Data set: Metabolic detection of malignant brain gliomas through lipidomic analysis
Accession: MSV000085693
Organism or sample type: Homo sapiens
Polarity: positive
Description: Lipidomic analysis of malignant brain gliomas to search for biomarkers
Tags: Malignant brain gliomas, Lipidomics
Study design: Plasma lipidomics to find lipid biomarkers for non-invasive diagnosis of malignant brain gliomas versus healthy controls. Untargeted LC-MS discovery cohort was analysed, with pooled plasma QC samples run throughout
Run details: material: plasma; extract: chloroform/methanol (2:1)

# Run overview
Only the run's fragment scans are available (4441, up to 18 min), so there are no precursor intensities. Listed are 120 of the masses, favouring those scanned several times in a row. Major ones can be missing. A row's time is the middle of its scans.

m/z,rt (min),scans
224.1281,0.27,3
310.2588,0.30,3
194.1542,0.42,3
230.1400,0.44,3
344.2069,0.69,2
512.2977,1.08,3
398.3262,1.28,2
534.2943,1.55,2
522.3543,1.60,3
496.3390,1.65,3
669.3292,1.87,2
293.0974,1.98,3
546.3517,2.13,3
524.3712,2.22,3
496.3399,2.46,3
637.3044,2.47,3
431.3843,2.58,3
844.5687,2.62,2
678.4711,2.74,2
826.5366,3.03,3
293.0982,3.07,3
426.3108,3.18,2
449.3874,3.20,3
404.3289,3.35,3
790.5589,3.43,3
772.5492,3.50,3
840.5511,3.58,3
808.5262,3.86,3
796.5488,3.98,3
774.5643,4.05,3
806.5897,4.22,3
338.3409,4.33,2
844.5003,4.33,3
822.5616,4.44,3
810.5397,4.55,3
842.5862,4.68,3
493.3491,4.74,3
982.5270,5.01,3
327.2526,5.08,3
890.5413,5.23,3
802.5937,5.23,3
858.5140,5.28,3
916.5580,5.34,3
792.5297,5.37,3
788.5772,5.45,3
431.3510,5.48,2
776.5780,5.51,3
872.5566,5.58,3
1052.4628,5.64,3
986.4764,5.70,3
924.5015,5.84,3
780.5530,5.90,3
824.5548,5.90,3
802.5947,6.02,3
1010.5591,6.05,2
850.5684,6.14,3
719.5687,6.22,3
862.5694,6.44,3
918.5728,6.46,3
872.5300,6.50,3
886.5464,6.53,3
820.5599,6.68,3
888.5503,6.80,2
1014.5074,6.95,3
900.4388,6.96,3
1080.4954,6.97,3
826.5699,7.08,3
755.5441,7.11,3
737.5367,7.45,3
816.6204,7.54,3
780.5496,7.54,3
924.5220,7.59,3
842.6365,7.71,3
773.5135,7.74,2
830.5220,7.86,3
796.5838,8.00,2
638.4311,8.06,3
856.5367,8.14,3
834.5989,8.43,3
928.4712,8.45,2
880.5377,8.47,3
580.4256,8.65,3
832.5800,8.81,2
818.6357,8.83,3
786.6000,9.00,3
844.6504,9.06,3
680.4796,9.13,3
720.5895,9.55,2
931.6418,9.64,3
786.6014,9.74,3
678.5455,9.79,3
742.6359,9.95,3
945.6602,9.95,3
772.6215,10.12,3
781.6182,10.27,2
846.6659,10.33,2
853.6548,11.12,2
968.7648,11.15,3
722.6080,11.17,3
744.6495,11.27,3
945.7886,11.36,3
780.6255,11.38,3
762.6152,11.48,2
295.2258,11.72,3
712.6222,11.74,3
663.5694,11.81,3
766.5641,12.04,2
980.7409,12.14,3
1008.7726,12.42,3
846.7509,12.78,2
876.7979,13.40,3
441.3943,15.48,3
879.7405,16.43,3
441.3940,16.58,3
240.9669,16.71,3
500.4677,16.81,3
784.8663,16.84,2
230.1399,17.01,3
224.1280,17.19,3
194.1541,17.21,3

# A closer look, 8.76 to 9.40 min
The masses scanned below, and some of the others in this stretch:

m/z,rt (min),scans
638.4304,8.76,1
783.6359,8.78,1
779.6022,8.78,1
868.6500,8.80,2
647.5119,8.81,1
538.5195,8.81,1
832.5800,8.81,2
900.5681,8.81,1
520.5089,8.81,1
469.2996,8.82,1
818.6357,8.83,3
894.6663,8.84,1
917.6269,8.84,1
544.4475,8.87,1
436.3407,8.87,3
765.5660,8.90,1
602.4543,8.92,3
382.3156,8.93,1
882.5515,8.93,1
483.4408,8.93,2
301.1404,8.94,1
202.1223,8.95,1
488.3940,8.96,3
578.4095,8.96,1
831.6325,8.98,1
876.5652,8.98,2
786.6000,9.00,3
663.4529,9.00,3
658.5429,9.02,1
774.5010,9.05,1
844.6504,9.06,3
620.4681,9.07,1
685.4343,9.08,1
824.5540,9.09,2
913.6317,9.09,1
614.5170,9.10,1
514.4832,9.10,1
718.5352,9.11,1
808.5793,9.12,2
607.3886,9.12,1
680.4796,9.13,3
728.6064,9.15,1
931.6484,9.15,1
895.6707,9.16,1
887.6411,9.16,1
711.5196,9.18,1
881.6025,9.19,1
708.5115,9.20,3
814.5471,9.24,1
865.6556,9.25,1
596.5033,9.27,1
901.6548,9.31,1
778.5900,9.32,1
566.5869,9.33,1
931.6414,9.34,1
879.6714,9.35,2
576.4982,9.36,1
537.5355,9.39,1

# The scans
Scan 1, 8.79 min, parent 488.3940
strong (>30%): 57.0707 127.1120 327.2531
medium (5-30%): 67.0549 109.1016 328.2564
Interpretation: Tentative composition C27H54NO6+.
Fragment ions:
  327.2531 = C19H35O4+
  127.1120 = C8H15O+
  109.1016 = C8H13+
  67.0549 = C5H7+
  57.0707 = C4H9+

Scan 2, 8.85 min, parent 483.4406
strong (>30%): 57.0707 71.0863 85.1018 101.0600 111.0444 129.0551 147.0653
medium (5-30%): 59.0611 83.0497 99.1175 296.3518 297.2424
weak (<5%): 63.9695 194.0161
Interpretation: C30H59O4+; most likely C30H58O4 as [M+H]+. No structure assigned. Confidence 0.98. Class: Fatty Acyls.
Structure candidates for C30H58O4 [M+H]+, most likely first:
  0.24 bis(10-methylundecyl) hexanedioate, CC(C)CCCCCCCCCOC(=O)CCCCC(=O)OCCCCCCCCCC(C)C
  0.09 didodecyl hexanedioate, CCCCCCCCCCCCOC(=O)CCCCC(=O)OCCCCCCCCCCCC
  0.05 bis(2-ethyldecyl) hexanedioate, CCCCCCCCC(CC)COC(=O)CCCCC(=O)OCC(CC)CCCCCCCC
  0.04 bis(2-butyloctyl) hexanedioate, CCCCCCC(CCCC)COC(=O)CCCCC(=O)OCC(CCCC)CCCCCC
  0.58 not listed
Fragment ions:
  297.2424 = C18H33O3+
  147.0653 = C6H11O4+
  129.0551 = C6H9O3+
  111.0444 = C6H7O2+
  101.0600 = C5H9O2+
  99.1175 = C7H15+
  85.1018 = C6H13+
  83.0497 = C5H7O+
  71.0863 = C5H11+
  57.0707 = C4H9+

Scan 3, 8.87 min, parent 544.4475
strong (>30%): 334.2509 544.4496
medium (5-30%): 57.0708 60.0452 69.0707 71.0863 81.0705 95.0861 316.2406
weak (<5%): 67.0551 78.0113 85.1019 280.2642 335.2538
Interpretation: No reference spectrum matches. Ranked ion formulas (unconfirmed): C31H63NO4P+, score 0.23. Low-mass fragments fit 95.0861 C7H11+, 85.1019 C6H13+, 81.0705 C6H9+, 71.0863 C5H11+, 69.0707 C5H9+, 67.0551 C5H7+, 60.0452 C2H6NO+, 57.0708 C4H9+.

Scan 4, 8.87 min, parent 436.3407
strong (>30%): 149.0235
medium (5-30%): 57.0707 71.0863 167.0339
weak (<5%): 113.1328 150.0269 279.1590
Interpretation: C26H46NO4+; most likely C26H42O4 as [M+NH4]+. No structure assigned. Confidence 0.93. Class: Benzene and substituted derivatives.
Structure candidates for C26H42O4 [M+NH4]+, most likely first:
  0.11 Dinonyl phthalate, CCCCCCCCCOC(=O)c1ccccc1C(=O)OCCCCCCCCC
  0.05 Octyl decyl phthalate, CCCCCCCCCCOC(=O)c1ccccc1C(=O)OCCCCCCCC
  0.04 1-O-heptyl 2-O-undecyl benzene-1,2-dicarboxylate, CCCCCCCCCCCOC(=O)c1ccccc1C(=O)OCCCCCCC
  0.03 bis(2-ethylheptyl) benzene-1,2-dicarboxylate, CCCCCC(CC)COC(=O)c1ccccc1C(=O)OCC(CC)CCCCC
  0.77 not listed
Fragment ions:
  167.0339 = C8H7O4+
  149.0235 = C8H5O3+
  71.0863 = C5H11+
  57.0707 = C4H9+

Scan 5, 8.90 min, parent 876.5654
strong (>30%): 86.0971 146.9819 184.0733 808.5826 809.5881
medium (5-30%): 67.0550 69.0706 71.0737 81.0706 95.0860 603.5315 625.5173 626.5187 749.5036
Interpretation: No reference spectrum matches. No confident formula. Low-mass fragments fit 95.0860 C7H11+, 86.0971 C5H12N+, 81.0706 C6H9+, 69.0706 C5H9+, 67.0550 C5H7+.

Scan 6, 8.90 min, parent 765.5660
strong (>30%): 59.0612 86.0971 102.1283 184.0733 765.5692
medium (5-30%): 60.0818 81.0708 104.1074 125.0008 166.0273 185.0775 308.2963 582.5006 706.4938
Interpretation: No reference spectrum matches. No confident formula. Losses from the precursor: C3H9N to 706.4938. Low-mass fragments fit 104.1074 C5H14NO+, 102.1283 C6H16N+, 86.0971 C5H12N+, 81.0708 C6H9+, 60.0818 C3H10N+, 59.0612 C2H7N2+. Often a marker: 104.1074 (choline); isomers are possible.

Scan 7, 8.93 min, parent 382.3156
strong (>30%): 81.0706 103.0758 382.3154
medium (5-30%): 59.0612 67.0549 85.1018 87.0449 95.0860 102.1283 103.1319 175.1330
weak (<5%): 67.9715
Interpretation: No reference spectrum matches. No confident formula. Low-mass fragments fit 102.1283 C6H16N+, 95.0860 C7H11+, 87.0449 C4H7O2+, 85.1018 C6H13+, 81.0706 C6H9+, 67.0549 C5H7+, 59.0612 C2H7N2+.

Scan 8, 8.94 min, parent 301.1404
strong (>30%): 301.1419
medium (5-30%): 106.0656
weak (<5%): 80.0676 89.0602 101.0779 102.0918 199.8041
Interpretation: The ion is C16H22NaO4+. Possibly formed in the source.

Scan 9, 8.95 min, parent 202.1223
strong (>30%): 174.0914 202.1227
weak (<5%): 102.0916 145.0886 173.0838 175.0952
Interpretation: [M+H]+ of C13H15NO; best candidate, uncertain: 6-ethoxy-2,4-dimethylquinoline, CCOc1ccc2nc(C)cc(C)c2c1. Confidence 0.66.
Structure candidates for C13H15NO [M+H]+, most likely first:
  0.66 6-ethoxy-2,4-dimethylquinoline, CCOc1ccc2nc(C)cc(C)c2c1
  0.34 not listed
Fragment ions:
  202.1227 = C13H16NO+ (precursor)
  174.0914 = C11H12NO+ (loss of C2H4)

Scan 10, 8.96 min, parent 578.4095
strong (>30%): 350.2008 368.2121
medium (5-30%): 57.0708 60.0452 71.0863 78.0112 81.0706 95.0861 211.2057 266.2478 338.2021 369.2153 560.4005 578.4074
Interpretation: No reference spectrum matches. No confident formula. Low-mass fragments fit 95.0861 C7H11+, 81.0706 C6H9+, 71.0863 C5H11+, 60.0452 C2H6NO+, 57.0708 C4H9+.

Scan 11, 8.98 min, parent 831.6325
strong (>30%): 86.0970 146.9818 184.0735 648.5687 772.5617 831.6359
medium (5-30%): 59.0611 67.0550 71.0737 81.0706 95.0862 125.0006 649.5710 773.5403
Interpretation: C47H89N2NaO6P+; most likely C47H89N2O6P as [M+Na]+. No structure assigned. Confidence 0.98. Class: Sphingolipids.
Fragment ions:
  831.6359 = C47H89N2NaO6P+ (precursor)
  772.5617 = C44H80NNaO6P+ (loss of C3H9N)
  146.9818 = C2H5NaO4P+
  95.0862 = C7H11+
  86.0970 = C5H12N+
  81.0706 = C6H9+
  67.0550 = C5H7+
  59.0611 = C2H7N2+

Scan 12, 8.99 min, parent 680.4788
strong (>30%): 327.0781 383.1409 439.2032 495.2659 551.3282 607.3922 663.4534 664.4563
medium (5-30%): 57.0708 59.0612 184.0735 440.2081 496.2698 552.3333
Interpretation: [M+NH4]+ of C42H63O4P, probably Tris(2,4-di-tert-butylphenyl)phosphate, CC(C)(C)c1ccc(OP(=O)(Oc2ccc(C(C)(C)C)cc2C(C)(C)C)Oc2ccc(C(C)(C)C)cc2C(C)(C)C)c(C(C)(C)C)c1. Confidence 0.85. Class: Organic phosphoric acids and derivatives.
Structure candidates for C42H63O4P [M+NH4]+, most likely first:
  0.85 Tris(2,4-di-tert-butylphenyl)phosphate, CC(C)(C)c1ccc(OP(=O)(Oc2ccc(C(C)(C)C)cc2C(C)(C)C)Oc2ccc(C(C)(C)C)cc2C(C)(C)C)c(C(C)(C)C)c1
  0.15 not listed
Fragment ions:
  663.4534 = C42H64O4P+ (loss of NH3)
  607.3922 = C38H56O4P+ (loss of C4H11N)
  551.3282 = C34H48O4P+
  495.2659 = C30H40O4P+
  439.2032 = C26H32O4P+
  383.1409 = C22H24O4P+
  327.0781 = C18H16O4P+
  57.0708 = C4H9+ (piece *C(C)(C)C)

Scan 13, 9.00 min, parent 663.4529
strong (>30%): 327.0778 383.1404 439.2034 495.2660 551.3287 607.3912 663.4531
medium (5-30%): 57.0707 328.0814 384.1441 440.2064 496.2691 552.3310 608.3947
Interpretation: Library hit: Tris(2,4-di-tert-butylphenyl)phosphate; C42H63O4P; [M+H]+; CC(C)(C)c1ccc(OP(=O)(Oc2ccc(C(C)(C)C)cc2C(C)(C)C)Oc2ccc(C(C)(C)C)cc2C(C)(C)C)c(C(C)(C)C)c1. (Organic acids and derivatives > Organic phosphoric acids and derivatives).
Fragment ions:
  663.4531 = C42H64O4P+ (precursor)
  607.3912 = C38H56O4P+ (loss of C4H8)
  551.3287 = C34H48O4P+
  495.2660 = C30H40O4P+
  439.2034 = C26H32O4P+
  383.1404 = C22H24O4P+
  327.0778 = C18H16O4P+

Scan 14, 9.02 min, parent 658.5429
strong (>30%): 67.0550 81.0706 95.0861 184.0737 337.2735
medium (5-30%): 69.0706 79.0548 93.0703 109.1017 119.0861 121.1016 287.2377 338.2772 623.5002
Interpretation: Level 3: DG 18:2_20:4 | C41H68O5 | [M+NH4]+.
Fragment ions:
  337.2735 = C21H37O3+
  287.2377 = C20H31O+
  121.1016 = C9H13+
  119.0861 = C9H11+
  109.1017 = C8H13+
  95.0861 = C7H11+
  93.0703 = C7H9+
  81.0706 = C6H9+
  79.0548 = C6H7+
  69.0706 = C5H9+
  67.0550 = C5H7+

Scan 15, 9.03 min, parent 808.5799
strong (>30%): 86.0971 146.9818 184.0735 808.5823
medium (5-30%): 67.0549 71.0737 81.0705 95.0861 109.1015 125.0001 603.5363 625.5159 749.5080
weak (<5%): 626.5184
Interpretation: Tentative composition C44H84NNaO8P+. Confidence 0.77. Class: Glycerophospholipids.
Fragment ions:
  808.5823 = C44H84NNaO8P+ (precursor)
  749.5080 = C41H75NaO8P+ (loss of C3H9N)
  146.9818 = C2H5NaO4P+
  109.1015 = C8H13+
  95.0861 = C7H11+
  86.0971 = C5H12N+
  81.0705 = C6H9+
  67.0549 = C5H7+

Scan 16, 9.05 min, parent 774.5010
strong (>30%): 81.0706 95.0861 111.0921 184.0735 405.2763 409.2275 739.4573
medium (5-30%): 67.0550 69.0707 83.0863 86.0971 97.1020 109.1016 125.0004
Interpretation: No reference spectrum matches. No confident formula. Low-mass fragments fit 111.0921 C6H11N2+, 109.1016 C8H13+, 97.1020 C7H13+, 95.0861 C7H11+, 86.0971 C5H12N+, 83.0863 C6H11+, 81.0706 C6H9+, 69.0707 C5H9+, 67.0550 C5H7+.

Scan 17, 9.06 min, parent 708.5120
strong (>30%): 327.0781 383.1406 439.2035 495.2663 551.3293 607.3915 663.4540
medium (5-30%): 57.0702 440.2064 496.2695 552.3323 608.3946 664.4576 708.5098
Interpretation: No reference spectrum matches. No confident formula. Losses from the precursor: C2H7N to 663.4540. Low-mass fragments fit 57.0702 C4H9+.

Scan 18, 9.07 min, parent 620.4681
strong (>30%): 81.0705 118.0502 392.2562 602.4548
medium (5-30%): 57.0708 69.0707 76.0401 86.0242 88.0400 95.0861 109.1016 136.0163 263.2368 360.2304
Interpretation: Ion C33H67NO7P+; neutral C33H66NO7P, RDBE 2; structure open.
Fragment ions:
  602.4548 = C33H65NO6P+ (loss of H2O)
  392.2562 = C19H39NO5P+
  360.2304 = C18H35NO4P+
  263.2368 = C18H31O+
  136.0163 = C3H7NO3P+
  118.0502 = C4H8NO3+
  109.1016 = C8H13+
  95.0861 = C7H11+
  88.0400 = C3H6NO2+
  86.0242 = C3H4NO2+
  81.0705 = C6H9+
  76.0401 = C2H6NO2+
  69.0707 = C5H9+
  57.0708 = C4H9+

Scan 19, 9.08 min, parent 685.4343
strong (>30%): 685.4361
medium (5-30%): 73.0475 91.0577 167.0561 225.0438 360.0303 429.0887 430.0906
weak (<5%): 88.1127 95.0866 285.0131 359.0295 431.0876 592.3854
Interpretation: Elutes with scan 12, and together they fit one molecule, C42H63O4P, as [M+NH4]+ there and [M+Na]+ here. Without that clue: Likely siloxane background ion. This scan alone may not settle the call. Confidence 0.93.

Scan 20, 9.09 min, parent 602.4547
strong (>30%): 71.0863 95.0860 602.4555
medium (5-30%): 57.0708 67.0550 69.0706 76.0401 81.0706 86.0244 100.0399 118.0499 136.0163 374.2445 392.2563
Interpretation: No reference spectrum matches. Ranked ion formulas (unconfirmed): C33H65NO6P+, score 0.50. Under C33H65NO6P+: assigned product ions: 392.2563 C19H39NO5P+, 374.2445 C19H37NO4P+, 136.0163 C3H7NO3P+, 118.0499 C4H8NO3+, 100.0399 C4H6NO2+, 95.0860 C7H11+, 86.0244 C3H4NO2+, 81.0706 C6H9+, 76.0401 C2H6NO2+, 71.0863 C5H11+, 69.0706 C5H9+, 67.0550 C5H7+, 57.0708 C4H9+.

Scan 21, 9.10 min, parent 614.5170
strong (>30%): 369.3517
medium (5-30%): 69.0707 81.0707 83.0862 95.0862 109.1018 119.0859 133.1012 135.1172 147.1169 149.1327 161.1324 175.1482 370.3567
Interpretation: C39H68NO4+; most likely C39H64O4 as [M+NH4]+. No structure assigned. Confidence 0.86. Class: Steroids and steroid derivatives.
Fragment ions:
  369.3517 = C27H45+
  175.1482 = C13H19+
  161.1324 = C12H17+
  149.1327 = C11H17+
  147.1169 = C11H15+
  135.1172 = C10H15+
  133.1012 = C10H13+
  119.0859 = C9H11+
  109.1018 = C8H13+
  95.0862 = C7H11+
  83.0862 = C6H11+
  81.0707 = C6H9+
  69.0707 = C5H9+

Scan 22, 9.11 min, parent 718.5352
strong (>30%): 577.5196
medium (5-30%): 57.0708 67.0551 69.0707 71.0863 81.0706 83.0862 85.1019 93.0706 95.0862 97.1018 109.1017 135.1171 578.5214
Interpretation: Tentative composition C39H77NO8P+. Confidence 0.87. Class: Glycerophospholipids. This scan alone may not settle the call.
Fragment ions:
  577.5196 = C37H69O4+
  135.1171 = C10H15+
  109.1017 = C8H13+
  97.1018 = C7H13+
  95.0862 = C7H11+
  93.0706 = C7H9+
  85.1019 = C6H13+
  83.0862 = C6H11+
  81.0706 = C6H9+
  71.0863 = C5H11+
  69.0707 = C5H9+
  67.0551 = C5H7+
  57.0708 = C4H9+

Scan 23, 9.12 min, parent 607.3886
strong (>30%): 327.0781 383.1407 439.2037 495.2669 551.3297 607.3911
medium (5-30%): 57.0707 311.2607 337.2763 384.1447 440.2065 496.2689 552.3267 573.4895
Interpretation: C38H56O4P+; most likely C38H55O4P as [M+H]+. No structure assigned. Confidence 0.94. Class: Organic phosphoric acids and derivatives.
Structure candidates for C38H55O4P [M+H]+, most likely first:
  0.15 CC(C)(C)c1ccc(OP(=O)(Oc2ccc(C(C)(C)C)cc2C(C)(C)C)Oc2ccc(C(C)(C)C)cc2C(C)(C)C)cc1 (in silico)
  0.14 (2-tert-butylphenyl) bis(2,4-ditert-butylphenyl) phosphate, CC(C)(C)c1ccc(OP(=O)(Oc2ccccc2C(C)(C)C)Oc2ccc(C(C)(C)C)cc2C(C)(C)C)c(C(C)(C)C)c1
  0.71 not listed
Fragment ions:
  607.3911 = C38H56O4P+ (precursor)
  551.3297 = C34H48O4P+ (loss of C4H8)
  495.2669 = C30H40O4P+
  439.2037 = C26H32O4P+
  383.1407 = C22H24O4P+
  327.0781 = C18H16O4P+
  57.0707 = C4H9+

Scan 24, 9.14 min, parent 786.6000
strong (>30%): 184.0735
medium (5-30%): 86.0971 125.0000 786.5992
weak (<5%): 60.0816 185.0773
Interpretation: Fragments are those of a phosphatidylcholine. Mass fits PC 36:2, C44H84NO8P, as [M+H]+.
Fragment ions:
  786.5992 = C44H85NO8P+ (precursor)
  125.0000 = C2H6O4P+
  86.0971 = C5H12N+

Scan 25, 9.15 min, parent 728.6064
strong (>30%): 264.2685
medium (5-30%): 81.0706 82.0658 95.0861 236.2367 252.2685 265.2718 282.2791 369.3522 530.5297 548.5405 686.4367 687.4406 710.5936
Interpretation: The fragments point to hexosylceramide: HexCer 18:1;O2/18:0, C42H81NO8, [M+H]+.
Fragment ions:
  710.5936 = C42H80NO7+ (loss of H2O)
  548.5405 = C36H70NO2+
  530.5297 = C36H68NO+
  369.3522 = C27H45+
  282.2791 = C18H36NO+
  264.2685 = C18H34N+
  252.2685 = C17H34N+
  236.2367 = C16H30N+
  95.0861 = C7H11+
  82.0658 = C5H8N+
  81.0706 = C6H9+

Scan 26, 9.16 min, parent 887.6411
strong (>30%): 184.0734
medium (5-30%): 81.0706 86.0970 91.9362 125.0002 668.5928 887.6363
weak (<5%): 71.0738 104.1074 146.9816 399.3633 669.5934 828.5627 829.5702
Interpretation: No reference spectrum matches. No confident formula. Low-mass fragments fit 86.0970 C5H12N+, 81.0706 C6H9+.

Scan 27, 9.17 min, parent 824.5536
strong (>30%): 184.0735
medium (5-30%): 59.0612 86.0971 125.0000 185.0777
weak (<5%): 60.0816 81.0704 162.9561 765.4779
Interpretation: Likely the lipid PC 36:2 (C44H84NO8P, [M+K]+). Another ion of the same compound would help confirm this. Confidence 0.79.
Fragment ions:
  162.9561 = C2H5KO4P+
  86.0971 = C5H12N+

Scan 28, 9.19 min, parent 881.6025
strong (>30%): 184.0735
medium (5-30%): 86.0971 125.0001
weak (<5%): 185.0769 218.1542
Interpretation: A weak lead: PC 40:7;O2, C48H82NO10P, [M+NH4]+. Confidence 0.58.
Fragment ions:
  125.0001 = C2H6O4P+
  86.0971 = C5H12N+

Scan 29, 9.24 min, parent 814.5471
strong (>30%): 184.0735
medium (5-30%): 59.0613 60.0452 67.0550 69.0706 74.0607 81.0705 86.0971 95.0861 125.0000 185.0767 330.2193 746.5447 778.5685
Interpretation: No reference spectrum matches. No confident formula. Low-mass fragments fit 95.0861 C7H11+, 86.0971 C5H12N+, 81.0705 C6H9+, 74.0607 C3H8NO+, 69.0706 C5H9+, 67.0550 C5H7+, 60.0452 C2H6NO+, 59.0613 C2H7N2+.

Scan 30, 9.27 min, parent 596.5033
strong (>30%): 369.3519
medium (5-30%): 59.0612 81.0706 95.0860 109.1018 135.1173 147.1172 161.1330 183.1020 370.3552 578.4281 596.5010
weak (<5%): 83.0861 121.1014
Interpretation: Tentative composition C39H66NO3+. Another ion of the same compound would help confirm this. Confidence 0.52.
Fragment ions:
  596.5010 = C39H66NO3+ (precursor)
  369.3519 = C27H45+
  183.1020 = C10H15O3+
  161.1330 = C12H17+
  147.1172 = C11H15+
  135.1173 = C10H15+
  121.1014 = C9H13+
  109.1018 = C8H13+
  95.0860 = C7H11+
  83.0861 = C6H11+
  81.0706 = C6H9+

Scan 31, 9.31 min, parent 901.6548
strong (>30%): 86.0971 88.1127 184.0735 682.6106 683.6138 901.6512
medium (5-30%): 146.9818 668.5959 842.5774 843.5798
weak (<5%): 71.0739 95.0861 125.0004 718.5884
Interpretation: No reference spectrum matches. No confident formula. Low-mass fragments fit 88.1127 C5H14N+, 86.0971 C5H12N+.

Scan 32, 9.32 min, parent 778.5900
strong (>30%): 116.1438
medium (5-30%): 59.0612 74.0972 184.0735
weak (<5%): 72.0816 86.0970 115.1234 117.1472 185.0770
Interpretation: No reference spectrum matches. No confident formula. Low-mass fragments fit 116.1438 C7H18N+, 74.0972 C4H12N+, 59.0612 C2H7N2+.

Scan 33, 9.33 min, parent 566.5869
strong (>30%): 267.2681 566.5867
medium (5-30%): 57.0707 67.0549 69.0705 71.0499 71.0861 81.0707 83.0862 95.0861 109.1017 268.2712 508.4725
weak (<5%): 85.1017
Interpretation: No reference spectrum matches. Ranked ion formulas (unconfirmed): C37H76NO2+, score 0.83. Top candidate: [M+H]+ of C37H75NO2. Under C37H76NO2+: assigned product ions: 267.2681 C18H35O+, 109.1017 C8H13+, 95.0861 C7H11+, 85.1017 C6H13+, 83.0862 C6H11+, 81.0707 C6H9+, 71.0861 C5H11+, 71.0499 C4H7O+, 69.0705 C5H9+, 67.0549 C5H7+, 57.0707 C4H9+.

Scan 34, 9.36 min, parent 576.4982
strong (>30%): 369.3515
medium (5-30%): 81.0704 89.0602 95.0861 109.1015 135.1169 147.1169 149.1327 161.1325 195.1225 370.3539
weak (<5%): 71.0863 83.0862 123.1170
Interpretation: C36H66NO4+; most likely C36H62O4 as [M+NH4]+. No structure assigned. Confidence 0.96. Class: Steroids and steroid derivatives.
Structure candidates for C36H62O4 [M+NH4]+, most likely first:
  0.06 CC(C)CCCC(C)C1CCC2C3CC=C4CC(OC(=O)OCCCCCCCCO)CCC4(C)C3CCC12C
  0.03 CC(C)CCCC(C)C1CCC2C3CC=C4CC(OCCCC(=O)OC(C)(C)CCO)CCC4(C)C3CCC12C
  0.03 CCCCOCCOCCC(=O)OC1CCC2(C)C(=CCC3C2CCC2(C)C(C(C)CCCC(C)C)CCC32)C1 (in silico)
  0.88 not listed
Fragment ions:
  369.3515 = C27H45+
  161.1325 = C12H17+
  149.1327 = C11H17+
  147.1169 = C11H15+
  135.1169 = C10H15+
  123.1170 = C9H15+
  109.1015 = C8H13+
  95.0861 = C7H11+
  83.0862 = C6H11+
  81.0704 = C6H9+
  71.0863 = C5H11+

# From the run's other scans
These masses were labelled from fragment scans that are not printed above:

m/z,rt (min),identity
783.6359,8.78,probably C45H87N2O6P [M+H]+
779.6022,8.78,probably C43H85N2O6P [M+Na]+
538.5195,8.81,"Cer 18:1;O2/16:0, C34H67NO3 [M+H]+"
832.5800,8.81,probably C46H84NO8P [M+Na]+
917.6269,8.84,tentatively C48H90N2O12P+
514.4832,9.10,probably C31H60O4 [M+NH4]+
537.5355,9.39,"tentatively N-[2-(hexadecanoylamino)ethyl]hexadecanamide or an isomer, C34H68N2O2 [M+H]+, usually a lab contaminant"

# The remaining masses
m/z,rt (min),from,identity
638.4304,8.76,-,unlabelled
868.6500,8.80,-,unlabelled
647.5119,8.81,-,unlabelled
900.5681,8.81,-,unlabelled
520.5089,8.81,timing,probably [M+H-H2O]+ of the molecule that gives 538.5195 (Cer 18:1;O2/16:0)
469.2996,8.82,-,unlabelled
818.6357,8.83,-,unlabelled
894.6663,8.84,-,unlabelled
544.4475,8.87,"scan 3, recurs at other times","unlabelled (perhaps background, or a peak's tail)"
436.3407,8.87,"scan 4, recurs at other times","probably C26H42O4 [M+NH4]+ (perhaps background, or a peak's tail)"
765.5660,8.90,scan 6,unlabelled
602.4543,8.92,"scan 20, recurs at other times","unlabelled (perhaps background, or a peak's tail)"
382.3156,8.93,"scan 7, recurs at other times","unlabelled (perhaps background, or a peak's tail)"
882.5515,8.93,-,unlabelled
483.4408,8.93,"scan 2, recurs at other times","probably C30H58O4 [M+H]+ (perhaps background, or a peak's tail)"
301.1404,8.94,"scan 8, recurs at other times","probably C16H22NaO4+ (perhaps background, or a peak's tail)"
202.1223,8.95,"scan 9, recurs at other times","tentatively 6-ethoxy-2,4-dimethylquinoline, C13H15NO [M+H]+ (perhaps background, or a peak's tail)"
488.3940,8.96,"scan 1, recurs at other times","tentatively C27H54NO6+ (perhaps background, or a peak's tail)"
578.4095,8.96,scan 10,unlabelled
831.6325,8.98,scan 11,probably C47H89N2O6P [M+Na]+
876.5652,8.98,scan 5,unlabelled
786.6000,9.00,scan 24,"PC 36:2, C44H84NO8P [M+H]+"
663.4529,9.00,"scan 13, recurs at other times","putatively Tris(2,4-di-tert-butylphenyl)phosphate, C42H63O4P [M+H]+, usually a lab contaminant (perhaps background, or a peak's tail)"
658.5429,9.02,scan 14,"DG 18:2_20:4, C41H68O5 [M+NH4]+"
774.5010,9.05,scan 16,unlabelled
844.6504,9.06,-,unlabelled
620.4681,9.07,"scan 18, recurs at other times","C33H67NO7P+ (perhaps background, or a peak's tail)"
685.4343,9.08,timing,"probably [M+Na]+ of the molecule that gives 680.4796 (likely Tris(2,4-di-tert-butylphenyl)phosphate), usually a lab contaminant"
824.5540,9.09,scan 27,"likely PC 36:2, C44H84NO8P [M+K]+"
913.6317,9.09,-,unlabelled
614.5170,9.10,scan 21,probably C39H64O4 [M+NH4]+
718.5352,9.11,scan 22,tentatively C39H77NO8P+
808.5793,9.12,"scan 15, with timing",probably [M+Na]+ of the molecule that gives 824.5540 (likely PC 36:2)
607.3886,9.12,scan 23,probably C38H55O4P [M+H]+
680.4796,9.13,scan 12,"likely Tris(2,4-di-tert-butylphenyl)phosphate, C42H63O4P [M+NH4]+, usually a lab contaminant"
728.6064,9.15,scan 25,"HexCer 18:1;O2/18:0, C42H81NO8 [M+H]+"
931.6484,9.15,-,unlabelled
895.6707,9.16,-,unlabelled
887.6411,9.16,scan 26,unlabelled
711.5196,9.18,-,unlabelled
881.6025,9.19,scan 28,"tentatively PC 40:7;O2, C48H82NO10P [M+NH4]+"
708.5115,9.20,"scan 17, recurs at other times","unlabelled (perhaps background, or a peak's tail)"
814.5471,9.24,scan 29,unlabelled
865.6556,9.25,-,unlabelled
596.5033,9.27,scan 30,tentatively C39H66NO3+
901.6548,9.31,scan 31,unlabelled
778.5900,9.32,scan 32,unlabelled
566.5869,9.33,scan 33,unlabelled
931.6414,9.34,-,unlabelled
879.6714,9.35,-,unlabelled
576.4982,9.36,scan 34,probably C36H62O4 [M+NH4]+

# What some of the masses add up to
- At 8.81 min, 2 masses probably come from one molecule, Cer 18:1;O2/16:0 (C34H67NO3): 538.5195 [M+H]+ and 520.5089 [M+H-H2O]+.
- At 9.09 min, 2 masses probably come from one molecule, likely PC 36:2 (C44H84NO8P): 824.5540 [M+K]+ and 808.5793 [M+Na]+.
- At 9.13 min, 2 masses probably come from one molecule, likely Tris(2,4-di-tert-butylphenyl)phosphate (C42H63O4P), usually a lab contaminant: 680.4796 [M+NH4]+ and 685.4343 [M+Na]+.